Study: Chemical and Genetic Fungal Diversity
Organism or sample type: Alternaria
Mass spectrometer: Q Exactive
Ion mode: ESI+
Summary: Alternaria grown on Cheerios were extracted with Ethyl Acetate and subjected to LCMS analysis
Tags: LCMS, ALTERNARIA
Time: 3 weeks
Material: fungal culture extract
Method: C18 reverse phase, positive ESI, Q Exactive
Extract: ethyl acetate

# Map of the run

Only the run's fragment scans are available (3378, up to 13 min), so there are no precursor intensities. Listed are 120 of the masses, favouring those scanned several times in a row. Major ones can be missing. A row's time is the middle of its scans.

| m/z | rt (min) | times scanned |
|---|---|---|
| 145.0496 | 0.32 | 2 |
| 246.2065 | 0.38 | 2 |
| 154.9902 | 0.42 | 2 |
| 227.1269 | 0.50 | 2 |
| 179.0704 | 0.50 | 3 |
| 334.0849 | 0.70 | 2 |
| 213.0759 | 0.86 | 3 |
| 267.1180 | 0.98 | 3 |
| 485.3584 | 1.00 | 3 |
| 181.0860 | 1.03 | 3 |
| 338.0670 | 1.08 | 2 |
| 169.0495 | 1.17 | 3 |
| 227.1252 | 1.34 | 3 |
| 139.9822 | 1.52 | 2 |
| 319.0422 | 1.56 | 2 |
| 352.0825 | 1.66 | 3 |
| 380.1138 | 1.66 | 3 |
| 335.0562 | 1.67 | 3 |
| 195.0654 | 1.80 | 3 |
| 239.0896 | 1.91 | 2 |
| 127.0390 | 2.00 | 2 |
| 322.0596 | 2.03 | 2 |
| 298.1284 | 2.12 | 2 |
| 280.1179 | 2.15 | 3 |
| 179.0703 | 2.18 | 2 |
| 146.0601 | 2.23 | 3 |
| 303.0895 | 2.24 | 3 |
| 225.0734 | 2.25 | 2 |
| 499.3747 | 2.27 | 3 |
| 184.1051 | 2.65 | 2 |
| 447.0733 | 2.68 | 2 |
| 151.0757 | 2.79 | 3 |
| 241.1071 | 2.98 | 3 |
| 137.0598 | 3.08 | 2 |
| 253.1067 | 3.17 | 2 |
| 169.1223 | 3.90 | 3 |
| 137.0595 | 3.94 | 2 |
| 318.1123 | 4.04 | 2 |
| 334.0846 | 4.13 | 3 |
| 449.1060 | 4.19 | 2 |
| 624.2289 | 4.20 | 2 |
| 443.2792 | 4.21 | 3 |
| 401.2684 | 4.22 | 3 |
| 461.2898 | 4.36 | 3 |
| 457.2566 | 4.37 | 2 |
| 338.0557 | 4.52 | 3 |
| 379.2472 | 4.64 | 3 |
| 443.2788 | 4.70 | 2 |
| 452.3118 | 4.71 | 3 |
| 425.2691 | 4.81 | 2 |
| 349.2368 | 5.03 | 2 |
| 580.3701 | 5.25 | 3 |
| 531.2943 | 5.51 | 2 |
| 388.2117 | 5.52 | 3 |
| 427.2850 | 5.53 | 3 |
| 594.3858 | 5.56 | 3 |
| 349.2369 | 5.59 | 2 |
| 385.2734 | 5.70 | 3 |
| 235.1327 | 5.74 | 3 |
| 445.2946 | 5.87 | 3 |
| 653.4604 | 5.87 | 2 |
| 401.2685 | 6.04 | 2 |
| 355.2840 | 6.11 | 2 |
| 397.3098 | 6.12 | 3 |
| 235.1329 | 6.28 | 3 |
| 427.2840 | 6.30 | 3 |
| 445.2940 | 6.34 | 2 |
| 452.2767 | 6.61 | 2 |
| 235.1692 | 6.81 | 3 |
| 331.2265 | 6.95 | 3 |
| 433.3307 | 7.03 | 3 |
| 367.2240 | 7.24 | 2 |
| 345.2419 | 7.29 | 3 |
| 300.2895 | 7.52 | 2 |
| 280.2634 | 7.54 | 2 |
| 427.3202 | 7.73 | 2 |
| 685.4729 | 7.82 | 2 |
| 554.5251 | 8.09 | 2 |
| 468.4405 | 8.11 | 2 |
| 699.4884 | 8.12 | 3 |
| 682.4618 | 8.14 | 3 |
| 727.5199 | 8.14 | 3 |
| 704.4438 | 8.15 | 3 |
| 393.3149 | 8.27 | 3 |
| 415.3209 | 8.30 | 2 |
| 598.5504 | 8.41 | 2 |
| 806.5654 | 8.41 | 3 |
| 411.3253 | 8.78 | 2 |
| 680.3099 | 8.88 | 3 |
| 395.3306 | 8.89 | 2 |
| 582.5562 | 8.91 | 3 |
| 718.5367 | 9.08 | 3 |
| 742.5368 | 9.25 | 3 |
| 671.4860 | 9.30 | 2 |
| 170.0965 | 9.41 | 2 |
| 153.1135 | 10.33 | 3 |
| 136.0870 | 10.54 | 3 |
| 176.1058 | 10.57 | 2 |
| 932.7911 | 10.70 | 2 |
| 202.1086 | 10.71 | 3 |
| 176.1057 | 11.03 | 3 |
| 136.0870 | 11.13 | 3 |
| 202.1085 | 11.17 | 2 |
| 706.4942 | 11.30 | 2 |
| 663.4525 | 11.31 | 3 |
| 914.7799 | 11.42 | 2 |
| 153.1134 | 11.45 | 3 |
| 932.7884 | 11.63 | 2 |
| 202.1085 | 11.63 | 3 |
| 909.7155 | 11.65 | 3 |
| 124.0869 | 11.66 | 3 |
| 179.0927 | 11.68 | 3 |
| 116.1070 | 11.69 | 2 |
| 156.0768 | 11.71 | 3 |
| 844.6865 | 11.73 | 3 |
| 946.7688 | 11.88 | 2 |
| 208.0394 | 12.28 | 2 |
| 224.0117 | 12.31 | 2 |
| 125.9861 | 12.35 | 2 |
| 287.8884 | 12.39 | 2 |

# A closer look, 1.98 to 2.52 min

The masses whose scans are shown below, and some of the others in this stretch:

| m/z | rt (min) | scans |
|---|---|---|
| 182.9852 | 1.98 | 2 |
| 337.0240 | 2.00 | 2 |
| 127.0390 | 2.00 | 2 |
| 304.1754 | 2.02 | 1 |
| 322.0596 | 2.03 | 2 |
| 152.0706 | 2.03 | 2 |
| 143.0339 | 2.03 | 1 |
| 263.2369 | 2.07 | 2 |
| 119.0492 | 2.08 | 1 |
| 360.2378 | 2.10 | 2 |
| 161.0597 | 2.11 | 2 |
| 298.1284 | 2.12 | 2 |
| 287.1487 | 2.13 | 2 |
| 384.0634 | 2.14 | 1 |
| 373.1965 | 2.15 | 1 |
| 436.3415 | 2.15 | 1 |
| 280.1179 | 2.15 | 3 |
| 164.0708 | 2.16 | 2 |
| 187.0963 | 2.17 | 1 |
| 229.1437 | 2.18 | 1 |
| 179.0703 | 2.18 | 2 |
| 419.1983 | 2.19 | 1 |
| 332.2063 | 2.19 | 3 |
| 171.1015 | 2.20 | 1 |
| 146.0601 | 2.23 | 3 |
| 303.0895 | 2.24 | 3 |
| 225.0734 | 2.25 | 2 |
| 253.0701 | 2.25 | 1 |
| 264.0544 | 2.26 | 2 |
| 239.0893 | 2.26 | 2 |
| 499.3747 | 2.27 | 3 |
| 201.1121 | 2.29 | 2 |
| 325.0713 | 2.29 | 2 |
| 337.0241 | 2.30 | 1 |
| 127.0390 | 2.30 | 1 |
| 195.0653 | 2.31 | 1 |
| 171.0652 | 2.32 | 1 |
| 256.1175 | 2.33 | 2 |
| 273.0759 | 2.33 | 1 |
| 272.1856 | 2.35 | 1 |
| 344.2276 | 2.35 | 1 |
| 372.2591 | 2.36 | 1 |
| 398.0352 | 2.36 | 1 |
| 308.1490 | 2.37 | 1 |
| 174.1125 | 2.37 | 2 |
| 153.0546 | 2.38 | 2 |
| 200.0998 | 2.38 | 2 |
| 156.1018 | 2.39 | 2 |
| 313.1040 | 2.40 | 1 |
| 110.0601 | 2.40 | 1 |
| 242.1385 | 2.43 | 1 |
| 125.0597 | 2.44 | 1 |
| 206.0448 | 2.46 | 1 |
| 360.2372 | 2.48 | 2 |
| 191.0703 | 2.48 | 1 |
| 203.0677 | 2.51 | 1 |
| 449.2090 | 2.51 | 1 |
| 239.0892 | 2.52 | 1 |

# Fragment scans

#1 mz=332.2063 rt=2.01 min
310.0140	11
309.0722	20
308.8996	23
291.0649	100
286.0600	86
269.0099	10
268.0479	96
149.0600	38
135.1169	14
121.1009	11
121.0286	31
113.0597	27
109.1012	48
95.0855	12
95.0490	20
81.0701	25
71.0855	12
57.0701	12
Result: Ion formula probably C16H30NO6+. This scan alone may not settle the call.

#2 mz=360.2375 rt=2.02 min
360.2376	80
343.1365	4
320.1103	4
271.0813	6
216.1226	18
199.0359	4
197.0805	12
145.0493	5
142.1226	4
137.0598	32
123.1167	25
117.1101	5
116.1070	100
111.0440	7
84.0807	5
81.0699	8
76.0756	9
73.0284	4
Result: Ion formula probably C18H34NO6+. Confidence 0.59.

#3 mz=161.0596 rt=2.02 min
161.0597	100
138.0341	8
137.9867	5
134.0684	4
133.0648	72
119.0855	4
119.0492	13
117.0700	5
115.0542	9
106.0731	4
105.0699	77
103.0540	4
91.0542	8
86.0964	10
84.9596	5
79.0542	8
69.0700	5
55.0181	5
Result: Precursor loses CO to 133.0648, C2H2O to 119.0492, CH2O2 to 115.0542. Small ions: 115.0542 C9H7+, 105.0699 C8H9+, 91.0542 C7H7+, 86.0964 C5H12N+, 79.0542 C6H7+. No formula scored well. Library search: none.

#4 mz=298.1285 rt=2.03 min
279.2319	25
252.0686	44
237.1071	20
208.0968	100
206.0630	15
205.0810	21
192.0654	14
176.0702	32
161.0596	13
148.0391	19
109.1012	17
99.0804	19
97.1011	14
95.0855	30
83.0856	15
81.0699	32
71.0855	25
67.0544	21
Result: Fragments: 208.0968 C11H14NO3+, 176.0702 C10H10NO2+. Ion formula probably C14H20NO6+. Confidence 0.77.

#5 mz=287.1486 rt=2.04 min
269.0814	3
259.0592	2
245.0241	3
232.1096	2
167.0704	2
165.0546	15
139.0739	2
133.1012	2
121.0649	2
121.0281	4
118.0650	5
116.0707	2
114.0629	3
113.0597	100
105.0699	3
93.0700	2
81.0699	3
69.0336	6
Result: Assigned ions: 113.0597 C6H9O2+, 69.0336 C4H5O+. Tentatively C=C(C)C(=O)OCCOCCOCCOC(=O)C(=C)C (C14H22O6, [M+H]+). Confidence 0.67. Likely class: Carboxylic acids and derivatives.
Candidates for C14H22O6 [M+H]+, with the chance of each: C=C(C)C(=O)OCCOCCOCCOC(=O)C(=C)C 0.67; something else 0.33

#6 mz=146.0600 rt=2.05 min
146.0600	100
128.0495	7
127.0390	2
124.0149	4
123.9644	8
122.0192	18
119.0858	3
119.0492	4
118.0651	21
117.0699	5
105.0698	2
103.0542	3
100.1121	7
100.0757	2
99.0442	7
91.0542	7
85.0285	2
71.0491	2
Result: Precursor loses H2O to 128.0495, HCN to 119.0492, CO to 118.0651, HNCO to 103.0542. Assigned ions: 128.0495 C9H6N+, 118.0651 C8H8N+. Ion formula probably C9H8NO+.

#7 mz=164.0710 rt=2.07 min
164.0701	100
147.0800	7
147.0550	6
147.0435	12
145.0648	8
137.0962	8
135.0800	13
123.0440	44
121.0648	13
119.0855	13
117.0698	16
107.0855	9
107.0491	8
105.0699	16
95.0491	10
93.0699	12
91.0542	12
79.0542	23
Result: Precursor loses NH3 to 147.0435, HNCO to 121.0648. Peaks explained: 123.0440 C7H7O2+, 121.0648 C8H9O+, 105.0699 C8H9+, 79.0542 C6H7+. Ion formula probably C9H10NO2+. Confidence 0.78.

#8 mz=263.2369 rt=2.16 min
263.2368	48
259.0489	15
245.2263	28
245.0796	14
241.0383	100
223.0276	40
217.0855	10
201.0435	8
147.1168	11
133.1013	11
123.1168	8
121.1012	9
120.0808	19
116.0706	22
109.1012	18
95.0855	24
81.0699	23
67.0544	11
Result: Precursor loses H2O to 245.2263. Small ions: 147.1168 C11H15+, 133.1013 C10H13+, 109.1012 C8H13+, 95.0855 C7H11+, 81.0699 C6H9+. No formula scored well. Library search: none.

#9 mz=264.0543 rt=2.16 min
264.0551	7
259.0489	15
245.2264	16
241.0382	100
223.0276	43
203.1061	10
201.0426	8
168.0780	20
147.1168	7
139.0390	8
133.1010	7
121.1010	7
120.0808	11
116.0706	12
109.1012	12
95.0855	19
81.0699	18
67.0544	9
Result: Small ions: 120.0808 C8H10N+, 116.0706 C5H10NO2+, 109.1012 C8H13+, 95.0855 C7H11+, 81.0699 C6H9+. No formula scored well. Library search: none.

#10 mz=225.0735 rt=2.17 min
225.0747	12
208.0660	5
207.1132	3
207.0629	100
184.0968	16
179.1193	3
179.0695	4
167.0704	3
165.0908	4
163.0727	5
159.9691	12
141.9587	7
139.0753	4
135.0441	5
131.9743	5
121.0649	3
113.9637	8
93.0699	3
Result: Precursor loses H2O to 207.0629. Fragment formulas: 207.0629 C9H12NaO4+, 163.0727 C8H12NaO2+, 135.0441 C8H7O2+. C9H14NaO5+; most likely C9H14O5 as [M+Na]+. No structure assigned. Confidence 0.86.

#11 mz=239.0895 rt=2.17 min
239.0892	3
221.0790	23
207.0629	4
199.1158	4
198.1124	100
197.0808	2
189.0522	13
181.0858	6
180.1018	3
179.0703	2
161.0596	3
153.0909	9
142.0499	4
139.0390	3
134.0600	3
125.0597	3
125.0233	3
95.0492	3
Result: Precursor loses H2O to 221.0790. Ion formula probably C10H16NaO5+. Another ion of the same compound would help confirm this. Some main peaks are unassigned, so the spectrum may be mixed.

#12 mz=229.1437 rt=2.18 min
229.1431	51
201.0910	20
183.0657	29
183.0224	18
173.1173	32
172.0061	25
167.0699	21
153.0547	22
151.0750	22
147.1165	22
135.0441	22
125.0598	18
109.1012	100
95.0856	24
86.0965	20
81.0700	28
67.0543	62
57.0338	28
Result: Small ions: 173.1173 C9H17O3+, 109.1012 C8H13+, 81.0700 C6H9+, 67.0543 C5H7+, 57.0338 C3H5O+. No formula scored well. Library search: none.

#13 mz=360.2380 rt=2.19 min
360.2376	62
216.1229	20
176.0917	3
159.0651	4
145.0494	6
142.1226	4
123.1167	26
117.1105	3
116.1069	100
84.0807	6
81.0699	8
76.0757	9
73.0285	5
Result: Assigned product ions: 216.1229 C10H18NO4+, 123.1167 C9H15+, 116.1069 C6H14NO+. C18H34NO6+; most likely C18H33NO6 as [M+H]+. No structure assigned. Confidence 0.95.

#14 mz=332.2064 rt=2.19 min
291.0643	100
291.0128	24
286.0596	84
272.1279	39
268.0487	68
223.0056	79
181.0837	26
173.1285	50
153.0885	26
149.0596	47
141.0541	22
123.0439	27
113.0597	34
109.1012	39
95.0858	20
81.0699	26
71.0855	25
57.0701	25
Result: Ion formula probably C16H30NO6+. This scan alone may not settle the call.

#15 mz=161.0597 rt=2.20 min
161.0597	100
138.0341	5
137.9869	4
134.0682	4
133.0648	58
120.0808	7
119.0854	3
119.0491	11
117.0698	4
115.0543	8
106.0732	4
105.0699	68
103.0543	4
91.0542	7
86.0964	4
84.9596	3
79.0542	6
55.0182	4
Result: Fragments: 133.0648 C9H9O+, 119.0491 C8H7O+, 115.0543 C9H7+, 105.0699 C8H9+. The ion is C10H9O2+. Possibly formed in the source. Confidence 1.00.

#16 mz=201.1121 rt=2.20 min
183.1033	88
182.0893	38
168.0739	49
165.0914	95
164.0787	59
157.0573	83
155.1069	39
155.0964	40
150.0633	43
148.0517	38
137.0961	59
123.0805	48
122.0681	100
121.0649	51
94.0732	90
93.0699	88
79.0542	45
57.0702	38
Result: Precursor loses 2 H2O to 165.0914, CH2O2 to 155.1069, CH2O2 + H2O to 137.0961. Assigned ions: 165.0914 C10H13O2+, 137.0961 C9H13O+, 93.0699 C7H9+. C10H17O4+; most likely C10H16O4 as [M+H]+. No structure assigned.

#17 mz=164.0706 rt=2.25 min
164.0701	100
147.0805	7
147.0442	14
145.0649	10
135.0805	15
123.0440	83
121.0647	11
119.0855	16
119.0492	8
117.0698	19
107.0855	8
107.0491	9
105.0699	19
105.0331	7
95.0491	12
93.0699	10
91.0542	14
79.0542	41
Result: Peaks explained: 123.0440 C7H7O2+, 79.0542 C6H7+. The ion is C9H10NO2+. Confidence 0.97.

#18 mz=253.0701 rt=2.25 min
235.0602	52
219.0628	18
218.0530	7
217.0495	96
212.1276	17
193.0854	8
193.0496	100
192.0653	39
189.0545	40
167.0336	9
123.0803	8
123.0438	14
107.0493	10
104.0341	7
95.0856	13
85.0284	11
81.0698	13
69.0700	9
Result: Peaks explained: 235.0602 C12H11O5+, 217.0495 C12H9O4+, 193.0496 C10H9O4+, 189.0545 C11H9O3+, 123.0438 C7H7O2+, 81.0698 C6H9+. C12H13O6+; most likely C12H12O6 as [M+H]+. No structure assigned. Confidence 0.96.
Candidates for C12H12O6 [M+H]+, with the chance of each: CC1(O)CC(=O)c2c(CC(=O)O)cc(O)cc2O1 (in silico) 0.12; something else 0.88

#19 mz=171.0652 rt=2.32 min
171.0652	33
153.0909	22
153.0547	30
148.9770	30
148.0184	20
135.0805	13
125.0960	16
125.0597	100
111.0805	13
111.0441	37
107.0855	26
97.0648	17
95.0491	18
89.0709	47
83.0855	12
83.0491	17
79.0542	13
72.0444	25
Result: Peaks explained: 153.0547 C8H9O3+, 125.0597 C7H9O2+, 111.0441 C6H7O2+. C8H11O4+; most likely C8H10O4 as [M+H]+. No structure assigned. Confidence 0.97.
Candidates for C8H10O4 [M+H]+, with the chance of each: Penicillic acid, C=C(C)C(=O)C(=CC(=O)O)OC 0.15; 5-hydroxy-4-methoxy-5-prop-1-en-2-ylfuran-2-one, C=C(C)C1(O)OC(=O)C=C1OC 0.06; something else 0.79

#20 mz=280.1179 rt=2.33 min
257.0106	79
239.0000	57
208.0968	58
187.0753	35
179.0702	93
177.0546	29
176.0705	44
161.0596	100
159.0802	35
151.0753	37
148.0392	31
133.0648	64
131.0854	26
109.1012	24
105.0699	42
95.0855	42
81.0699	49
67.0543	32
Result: Fragment formulas: 208.0968 C11H14NO3+, 179.0702 C10H11O3+, 176.0705 C10H10NO2+, 161.0596 C10H9O2+, 133.0648 C9H9O+, 81.0699 C6H9+. The ion is C14H18NO5+. Confidence 0.99.
Candidates, with the chance of each: C=C1C(O)C2(C(=O)N1OC)C(=CCC)C=CC(=O)C2O as [M+H]+ 0.32; CCC=C1C=CC(=O)C(O)C12C(=O)N(OC)C1(C)OC21 as [M+H]+ 0.08; CC=CC1C=CC(=O)C(O)C12C(=O)N(OC)C(C)(O)C2O as [M+H-H2O]+ 0.04; something else 0.56

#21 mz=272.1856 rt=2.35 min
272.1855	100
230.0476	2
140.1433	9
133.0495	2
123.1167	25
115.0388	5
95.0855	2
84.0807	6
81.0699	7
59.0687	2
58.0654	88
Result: Assigned product ions: 140.1433 C9H18N+, 123.1167 C9H15+, 58.0654 C3H8N+. C14H26NO4+; most likely C14H25NO4 as [M+H]+. No structure assigned. Confidence 0.97.
Candidates for C14H25NO4 [M+H]+, with the chance of each: COC(=O)CCC(=O)OC1CC(C)(C)NC(C)(C)C1 0.25; CC1(C)CC(OC(=O)CCCC(=O)O)CC(C)(C)N1 0.23; CC(CC(=O)OC1CC(C)(C)NC(C)(C)C1)C(=O)O 0.04; something else 0.48

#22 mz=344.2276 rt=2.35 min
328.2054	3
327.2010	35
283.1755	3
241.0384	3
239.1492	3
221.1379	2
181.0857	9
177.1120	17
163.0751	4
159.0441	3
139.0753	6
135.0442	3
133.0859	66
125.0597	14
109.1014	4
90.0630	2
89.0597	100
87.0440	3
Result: Assigned product ions: 327.2010 C14H31O8+, 177.1120 C8H17O4+, 133.0859 C6H13O3+, 89.0597 C4H9O2+. C14H30O8, seen as [M+NH4]+; assigned to heptaethylene glycol, OCCOCCOCCOCCOCCOCCOCCO. Confidence 0.94.
Candidates for C14H30O8 [M+NH4]+, with the chance of each: heptaethylene glycol, OCCOCCOCCOCCOCCOCCOCCO 0.94; something else 0.06

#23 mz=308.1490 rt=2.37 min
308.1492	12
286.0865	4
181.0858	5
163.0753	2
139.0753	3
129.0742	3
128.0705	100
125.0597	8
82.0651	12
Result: Assigned product ions: 128.0705 C6H10NO2+, 82.0651 C5H8N+. C16H22NO5+; most likely C16H21NO5 as [M+H]+. No structure assigned. Confidence 0.89.

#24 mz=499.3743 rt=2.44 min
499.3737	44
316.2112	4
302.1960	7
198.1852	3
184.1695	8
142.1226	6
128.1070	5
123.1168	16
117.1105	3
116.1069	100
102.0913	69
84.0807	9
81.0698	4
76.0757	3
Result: Assigned product ions: 123.1168 C9H15+, 116.1069 C6H14NO+, 102.0913 C5H12NO+, 84.0807 C5H10N+. C27H51N2O6+; most likely C27H50N2O6 as [M+H]+. No structure assigned. Confidence 0.97.

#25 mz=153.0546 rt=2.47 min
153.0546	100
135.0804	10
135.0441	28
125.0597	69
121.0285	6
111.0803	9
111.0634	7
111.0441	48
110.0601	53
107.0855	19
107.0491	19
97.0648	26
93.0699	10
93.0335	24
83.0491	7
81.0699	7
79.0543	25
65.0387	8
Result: Appears at about the same time as scan 19, and the two masses fit one molecule, C8H10O4, as [M+H]+ there and [M+H-H2O]+ here. The ion is then C8H9O3+.

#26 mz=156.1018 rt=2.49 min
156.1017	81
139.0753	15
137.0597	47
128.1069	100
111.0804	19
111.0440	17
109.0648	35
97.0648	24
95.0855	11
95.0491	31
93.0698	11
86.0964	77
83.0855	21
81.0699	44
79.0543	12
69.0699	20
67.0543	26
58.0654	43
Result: Assigned product ions: 109.0648 C7H9O+, 81.0699 C6H9+. The ion is C8H14NO2+. Confidence 1.00.

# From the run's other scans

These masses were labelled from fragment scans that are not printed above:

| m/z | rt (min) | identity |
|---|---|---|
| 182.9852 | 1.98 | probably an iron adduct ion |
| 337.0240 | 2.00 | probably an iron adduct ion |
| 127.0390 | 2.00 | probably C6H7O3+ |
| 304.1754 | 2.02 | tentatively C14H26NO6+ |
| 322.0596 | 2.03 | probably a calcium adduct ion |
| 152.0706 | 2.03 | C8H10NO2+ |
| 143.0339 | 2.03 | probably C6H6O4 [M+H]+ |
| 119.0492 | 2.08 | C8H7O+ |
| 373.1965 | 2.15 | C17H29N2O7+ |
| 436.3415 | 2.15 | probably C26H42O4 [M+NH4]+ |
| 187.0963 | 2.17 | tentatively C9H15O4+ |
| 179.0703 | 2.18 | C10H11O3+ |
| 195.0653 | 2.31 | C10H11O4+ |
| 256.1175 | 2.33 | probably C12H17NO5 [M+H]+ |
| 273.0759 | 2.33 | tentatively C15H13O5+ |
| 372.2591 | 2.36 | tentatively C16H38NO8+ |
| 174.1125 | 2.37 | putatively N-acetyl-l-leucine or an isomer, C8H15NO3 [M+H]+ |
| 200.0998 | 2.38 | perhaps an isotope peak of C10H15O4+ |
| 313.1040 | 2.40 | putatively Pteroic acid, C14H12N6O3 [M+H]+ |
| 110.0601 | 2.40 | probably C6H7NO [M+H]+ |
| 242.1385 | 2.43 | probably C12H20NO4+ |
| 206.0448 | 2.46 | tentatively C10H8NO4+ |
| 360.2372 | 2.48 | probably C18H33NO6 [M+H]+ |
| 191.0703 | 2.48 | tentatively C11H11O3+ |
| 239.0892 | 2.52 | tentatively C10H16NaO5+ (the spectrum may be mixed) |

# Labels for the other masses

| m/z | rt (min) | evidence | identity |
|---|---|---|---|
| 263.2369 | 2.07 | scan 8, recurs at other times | unassigned (perhaps background, or a peak's tail) |
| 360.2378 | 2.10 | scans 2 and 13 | probably C18H33NO6 [M+H]+ |
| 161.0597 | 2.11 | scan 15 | C10H9O2+ |
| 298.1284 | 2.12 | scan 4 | tentatively C14H20NO6+ |
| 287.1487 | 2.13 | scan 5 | tentatively C=C(C)C(=O)OCCOCCOCCOC(=O)C(=C)C, C14H22O6 [M+H]+, usually a lab contaminant |
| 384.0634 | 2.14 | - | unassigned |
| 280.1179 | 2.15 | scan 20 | C14H18NO5+ |
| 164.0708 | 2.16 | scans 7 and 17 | tentatively C9H10NO2+ |
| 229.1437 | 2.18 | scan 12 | unassigned |
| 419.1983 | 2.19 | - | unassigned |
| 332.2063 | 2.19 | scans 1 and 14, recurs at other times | tentatively C16H30NO6+ (perhaps background, or a peak's tail) |
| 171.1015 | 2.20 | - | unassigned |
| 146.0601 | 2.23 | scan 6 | tentatively C9H8NO+ |
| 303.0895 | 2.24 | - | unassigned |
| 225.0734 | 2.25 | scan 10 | probably C9H14O5 [M+Na]+ |
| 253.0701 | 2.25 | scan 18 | probably C12H12O6 [M+H]+ |
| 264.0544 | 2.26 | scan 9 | unassigned |
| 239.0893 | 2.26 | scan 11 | tentatively C10H16NaO5+ (the spectrum may be mixed) |
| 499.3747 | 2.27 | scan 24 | probably C27H50N2O6 [M+H]+ |
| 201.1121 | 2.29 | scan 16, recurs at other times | probably C10H16O4 [M+H]+ (perhaps background, or a peak's tail) |
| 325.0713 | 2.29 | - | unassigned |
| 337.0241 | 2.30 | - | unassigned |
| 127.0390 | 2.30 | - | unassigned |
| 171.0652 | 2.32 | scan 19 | probably C8H10O4 [M+H]+ |
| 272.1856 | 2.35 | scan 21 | probably C14H25NO4 [M+H]+ |
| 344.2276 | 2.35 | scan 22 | heptaethylene glycol, C14H30O8 [M+NH4]+, usually a lab contaminant |
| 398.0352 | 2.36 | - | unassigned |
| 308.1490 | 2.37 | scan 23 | probably C16H21NO5 [M+H]+ |
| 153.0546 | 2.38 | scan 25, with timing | probably [M+H-H2O]+ of the molecule that gives 171.0652 (C8H10O4) |
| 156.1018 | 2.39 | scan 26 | C8H14NO2+ |
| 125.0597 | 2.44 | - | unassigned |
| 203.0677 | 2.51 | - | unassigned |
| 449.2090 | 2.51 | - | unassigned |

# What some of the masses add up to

- At 2.32 min, 2 masses probably come from one molecule, C8H10O4: 171.0652 [M+H]+ and 153.0546 [M+H-H2O]+.